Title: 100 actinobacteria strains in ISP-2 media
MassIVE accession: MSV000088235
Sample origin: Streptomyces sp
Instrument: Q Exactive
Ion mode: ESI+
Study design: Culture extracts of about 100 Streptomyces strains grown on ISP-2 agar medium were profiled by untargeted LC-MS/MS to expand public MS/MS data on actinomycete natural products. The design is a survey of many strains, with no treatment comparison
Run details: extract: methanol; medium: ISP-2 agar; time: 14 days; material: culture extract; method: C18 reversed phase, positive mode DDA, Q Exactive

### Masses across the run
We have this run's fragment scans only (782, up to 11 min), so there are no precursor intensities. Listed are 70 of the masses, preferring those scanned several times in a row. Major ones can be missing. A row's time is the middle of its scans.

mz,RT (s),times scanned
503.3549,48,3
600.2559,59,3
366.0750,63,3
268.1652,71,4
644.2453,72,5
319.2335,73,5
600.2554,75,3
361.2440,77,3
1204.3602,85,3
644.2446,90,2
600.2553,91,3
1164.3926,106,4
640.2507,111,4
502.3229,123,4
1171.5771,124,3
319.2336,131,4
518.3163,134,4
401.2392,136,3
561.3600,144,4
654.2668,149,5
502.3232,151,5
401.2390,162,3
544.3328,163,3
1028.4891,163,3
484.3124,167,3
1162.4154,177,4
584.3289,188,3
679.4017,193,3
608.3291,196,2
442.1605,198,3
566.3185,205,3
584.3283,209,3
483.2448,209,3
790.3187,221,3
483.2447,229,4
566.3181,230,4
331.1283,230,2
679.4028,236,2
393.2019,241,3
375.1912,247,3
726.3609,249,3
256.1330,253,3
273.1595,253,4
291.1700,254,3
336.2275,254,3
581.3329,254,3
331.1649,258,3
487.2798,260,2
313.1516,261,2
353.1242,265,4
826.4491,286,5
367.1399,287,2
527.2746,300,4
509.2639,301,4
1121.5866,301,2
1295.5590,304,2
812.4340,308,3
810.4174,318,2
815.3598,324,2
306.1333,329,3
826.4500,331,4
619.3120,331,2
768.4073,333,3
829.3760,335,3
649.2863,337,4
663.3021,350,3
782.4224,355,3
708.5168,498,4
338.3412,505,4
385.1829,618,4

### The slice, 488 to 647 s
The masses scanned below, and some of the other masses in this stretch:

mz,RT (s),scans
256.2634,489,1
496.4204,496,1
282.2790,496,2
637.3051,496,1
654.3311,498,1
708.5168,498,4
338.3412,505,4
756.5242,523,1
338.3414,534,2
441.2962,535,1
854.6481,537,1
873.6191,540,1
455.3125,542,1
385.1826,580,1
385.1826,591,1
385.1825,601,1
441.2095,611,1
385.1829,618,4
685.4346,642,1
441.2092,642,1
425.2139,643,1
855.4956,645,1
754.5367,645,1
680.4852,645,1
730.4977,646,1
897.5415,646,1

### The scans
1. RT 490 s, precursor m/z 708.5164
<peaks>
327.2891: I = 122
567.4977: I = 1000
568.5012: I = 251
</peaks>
Composition C37H75NO9P+; not identified further. (p = 0.99). Likely class: Glycerophospholipids.
Peak formulas, by exact mass:
  m/z 327.2891 C20H39O3+
  m/z 567.4977 C35H67O5+

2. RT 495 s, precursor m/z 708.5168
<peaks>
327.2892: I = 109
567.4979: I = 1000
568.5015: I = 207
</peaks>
Composition C37H75NO9P+; not identified further. (p = 0.99). Likely class: Glycerophospholipids.
Peak formulas, by exact mass:
  m/z 327.2892 C20H39O3+
  m/z 567.4979 C35H67O5+

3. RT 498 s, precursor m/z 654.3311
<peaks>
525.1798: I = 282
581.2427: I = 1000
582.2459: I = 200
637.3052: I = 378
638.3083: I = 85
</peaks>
Best ion formula, uncertain: C33H54NO8P2+. This spectrum alone may not be enough to confirm it. (p = 0.68).
Peak formulas, by exact mass:
  m/z 525.1798 C25H35O8P2+
  m/z 581.2427 C29H43O8P2+ (loss of C4H11N)
  m/z 637.3052 C33H51O8P2+ (loss of NH3)
Candidates for C33H50O8P2 [M+NH4]+, with the chance of each:
  CC(C)(C)c1ccc(OP2(=O)OCC3(CO2)COP(=O)(Oc2ccc(C(C)(C)C)cc2C(C)(C)C)OC3)c(C(C)(C)C)c1, p=0.34
  not listed, p=0.66

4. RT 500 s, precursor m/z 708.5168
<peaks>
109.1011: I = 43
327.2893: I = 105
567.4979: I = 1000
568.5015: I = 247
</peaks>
Composition C37H75NO9P+; not identified further. (p = 0.99). Likely class: Glycerophospholipids.
Peak formulas, by exact mass:
  m/z 109.1011 C8H13+
  m/z 327.2893 C20H39O3+
  m/z 567.4979 C35H67O5+

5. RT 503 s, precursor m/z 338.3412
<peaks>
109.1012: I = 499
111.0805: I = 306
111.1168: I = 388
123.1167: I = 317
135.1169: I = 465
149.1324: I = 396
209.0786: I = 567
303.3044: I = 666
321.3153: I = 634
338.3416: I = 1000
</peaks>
A weak lead: FA 22:1 amide, C22H43NO, [M+H]+. (p = 0.59).
Peak formulas, by exact mass:
  m/z 109.1012 C8H13+
  m/z 111.0805 C7H11O+
  m/z 111.1168 C8H15+
  m/z 123.1167 C9H15+
  m/z 135.1169 C10H15+
  m/z 149.1324 C11H17+
  m/z 303.3044 C22H39+ (loss of H2O + NH3)
  m/z 321.3153 C22H41O+ (loss of NH3)
  m/z 338.3416 C22H44NO+ (precursor)

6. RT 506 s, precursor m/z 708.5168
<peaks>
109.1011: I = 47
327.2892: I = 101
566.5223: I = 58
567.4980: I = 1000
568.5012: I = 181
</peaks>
Composition C37H75NO9P+; not identified further. (p = 0.99). Likely class: Glycerophospholipids.
Peak formulas, by exact mass:
  m/z 109.1011 C8H13+
  m/z 327.2892 C20H39O3+
  m/z 567.4980 C35H67O5+

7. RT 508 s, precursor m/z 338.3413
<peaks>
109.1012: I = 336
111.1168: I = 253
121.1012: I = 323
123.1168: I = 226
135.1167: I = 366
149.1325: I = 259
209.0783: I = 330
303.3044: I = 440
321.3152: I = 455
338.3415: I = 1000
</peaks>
C22H43NO, [M+H]+: FA 22:1 amide or an isomer (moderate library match). (fatty acid amide).
Peak formulas, by exact mass:
  m/z 109.1012 C8H13+
  m/z 111.1168 C8H15+
  m/z 121.1012 C9H13+
  m/z 123.1168 C9H15+
  m/z 135.1167 C10H15+
  m/z 149.1325 C11H17+
  m/z 303.3044 C22H39+ (loss of H2O + NH3)
  m/z 321.3152 C22H41O+ (loss of NH3)
  m/z 338.3415 C22H44NO+ (precursor)

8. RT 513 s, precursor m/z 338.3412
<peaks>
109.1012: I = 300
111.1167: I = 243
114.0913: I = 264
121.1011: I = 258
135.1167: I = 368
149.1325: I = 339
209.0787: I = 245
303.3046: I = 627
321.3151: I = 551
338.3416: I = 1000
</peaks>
Tentative: FA 22:1 amide (C22H43NO, [M+H]+).
Peak formulas, by exact mass:
  m/z 109.1012 C8H13+
  m/z 111.1167 C8H15+
  m/z 114.0913 C6H12NO+
  m/z 121.1011 C9H13+
  m/z 135.1167 C10H15+
  m/z 149.1325 C11H17+
  m/z 303.3046 C22H39+ (loss of H2O + NH3)
  m/z 321.3151 C22H41O+ (loss of NH3)
  m/z 338.3416 C22H44NO+ (precursor)

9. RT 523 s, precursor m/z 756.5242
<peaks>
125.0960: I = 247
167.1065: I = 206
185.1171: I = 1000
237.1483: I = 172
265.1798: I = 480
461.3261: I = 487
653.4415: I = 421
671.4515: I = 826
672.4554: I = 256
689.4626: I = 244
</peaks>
Likely formula C41H70O11 ([M+NH4]+, ion C41H74NO11+). (p = 0.97).
Peak formulas, by exact mass:
  m/z 125.0960 C8H13O+
  m/z 167.1065 C10H15O2+
  m/z 185.1171 C10H17O3+
  m/z 237.1483 C14H21O3+
  m/z 265.1798 C16H25O3+
  m/z 461.3261 C28H45O5+
  m/z 653.4415 C40H61O7+
  m/z 671.4515 C40H63O8+
  m/z 689.4626 C40H65O9+
Candidates for C41H70O11 [M+NH4]+, with the chance of each:
  COC(=O)C(C)C1OC(CC2CC(OC)C(C)C3(O2)OC(C)(C2CCC(C)(C4OC(C5OC(O)(CO)C(C)CC5C)CC4C)O2)CC3C)CCC1C (in silico), p=0.06
  COC1CC(CC2CCC(C)C(C(C)C(=O)O)O2)OC2(OC(C)(C3CCC(C)(C4OC(C5OC(CO)(OC)C(C)CC5C)CC4C)O3)CC2C)C1C, p=0.05
  COCC1(O)OC(C2CC(C)C(C3(C)CCC(C4(C)CC(C)C5(OC(CC6CCC(C)C(C(C)C(=O)O)O6)CC(OC)C5C)O4)O3)O2)C(C)CC1C, p=0.04
  not listed, p=0.85

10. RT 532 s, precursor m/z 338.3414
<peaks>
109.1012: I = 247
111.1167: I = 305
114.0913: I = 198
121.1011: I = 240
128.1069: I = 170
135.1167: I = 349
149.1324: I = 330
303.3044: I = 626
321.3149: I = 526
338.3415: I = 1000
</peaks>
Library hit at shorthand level: FA 22:1 amide | C22H43NO | [M+H]+. Double-bond position and branching are not determined.
Peak formulas, by exact mass:
  m/z 109.1012 C8H13+
  m/z 111.1167 C8H15+
  m/z 114.0913 C6H12NO+
  m/z 121.1011 C9H13+
  m/z 128.1069 C7H14NO+
  m/z 135.1167 C10H15+
  m/z 149.1324 C11H17+
  m/z 303.3044 C22H39+ (loss of H2O + NH3)
  m/z 321.3149 C22H41O+ (loss of NH3)
  m/z 338.3415 C22H44NO+ (precursor)

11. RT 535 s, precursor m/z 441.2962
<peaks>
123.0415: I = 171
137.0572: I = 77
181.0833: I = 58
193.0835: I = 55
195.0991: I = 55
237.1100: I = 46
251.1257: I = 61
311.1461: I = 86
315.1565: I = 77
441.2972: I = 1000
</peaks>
Best ion formula, uncertain: C26H42NaO4+. A better scan would help confirm this. (p = 0.84).
Peak formulas, by exact mass:
  m/z 123.0415 C5H8NaO2+
  m/z 137.0572 C6H10NaO2+
  m/z 181.0833 C8H14NaO3+
  m/z 193.0835 C9H14NaO3+
  m/z 195.0991 C9H16NaO3+
  m/z 237.1100 C11H18NaO4+
  m/z 251.1257 C12H20NaO4+
  m/z 315.1565 C17H24NaO4+
  m/z 441.2972 C26H42NaO4+ (precursor)
Candidates for C26H42O4 [M+Na]+, with the chance of each:
  Diisononyl phthalate, CC(C)CCCCCCOC(=O)c1ccccc1C(=O)OCCCCCCC(C)C, p=0.38
  not listed, p=0.62

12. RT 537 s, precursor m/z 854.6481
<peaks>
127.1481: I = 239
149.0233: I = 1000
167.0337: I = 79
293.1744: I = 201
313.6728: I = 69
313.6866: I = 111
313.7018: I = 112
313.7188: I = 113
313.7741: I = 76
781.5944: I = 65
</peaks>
Best ion formula, uncertain: C52H88NO8+. This ion alone may not settle the call. (p = 0.65).
Peak formulas, by exact mass:
  m/z 127.1481 C9H19+
  m/z 149.0233 C8H5O3+
  m/z 167.0337 C8H7O4+
  m/z 293.1744 C17H25O4+

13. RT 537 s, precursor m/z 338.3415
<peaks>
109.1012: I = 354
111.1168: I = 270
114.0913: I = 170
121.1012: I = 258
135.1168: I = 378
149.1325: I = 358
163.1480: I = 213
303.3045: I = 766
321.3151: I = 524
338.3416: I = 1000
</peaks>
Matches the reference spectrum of FA 22:1 amide: C22H43NO, ion [M+H]+.
Peak formulas, by exact mass:
  m/z 109.1012 C8H13+
  m/z 111.1168 C8H15+
  m/z 114.0913 C6H12NO+
  m/z 121.1012 C9H13+
  m/z 135.1168 C10H15+
  m/z 149.1325 C11H17+
  m/z 163.1480 C12H19+
  m/z 303.3045 C22H39+ (loss of H2O + NH3)
  m/z 321.3151 C22H41O+ (loss of NH3)
  m/z 338.3416 C22H44NO+ (precursor)

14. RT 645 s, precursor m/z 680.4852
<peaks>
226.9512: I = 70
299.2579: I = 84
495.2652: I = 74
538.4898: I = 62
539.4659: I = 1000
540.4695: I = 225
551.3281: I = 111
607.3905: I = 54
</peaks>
Composition C35H71NO9P+; not identified further. (p = 0.95).
Peak formulas, by exact mass:
  m/z 299.2579 C18H35O3+
  m/z 539.4659 C33H63O5+

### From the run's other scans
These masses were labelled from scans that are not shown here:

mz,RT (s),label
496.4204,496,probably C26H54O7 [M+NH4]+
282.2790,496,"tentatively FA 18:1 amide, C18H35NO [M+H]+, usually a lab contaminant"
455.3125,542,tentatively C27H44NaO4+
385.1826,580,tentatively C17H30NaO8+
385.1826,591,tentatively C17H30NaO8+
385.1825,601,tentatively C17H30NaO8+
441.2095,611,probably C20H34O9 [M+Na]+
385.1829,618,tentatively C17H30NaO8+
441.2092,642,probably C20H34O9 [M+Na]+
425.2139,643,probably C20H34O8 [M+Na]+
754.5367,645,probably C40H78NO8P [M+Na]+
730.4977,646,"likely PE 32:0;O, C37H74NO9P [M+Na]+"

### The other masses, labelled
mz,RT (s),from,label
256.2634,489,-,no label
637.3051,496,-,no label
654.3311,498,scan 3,tentatively C33H54NO8P2+
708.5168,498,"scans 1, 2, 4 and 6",C37H75NO9P+
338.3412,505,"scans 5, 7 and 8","tentatively FA 22:1 amide, C22H43NO [M+H]+, usually a lab contaminant"
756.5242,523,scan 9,probably C41H70O11 [M+NH4]+
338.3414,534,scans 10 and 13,"putatively FA 22:1 amide, C22H43NO [M+H]+, usually a lab contaminant"
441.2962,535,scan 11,tentatively C26H42NaO4+
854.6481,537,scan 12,tentatively C52H88NO8+
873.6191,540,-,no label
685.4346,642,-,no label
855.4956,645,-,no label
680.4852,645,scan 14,C35H71NO9P+
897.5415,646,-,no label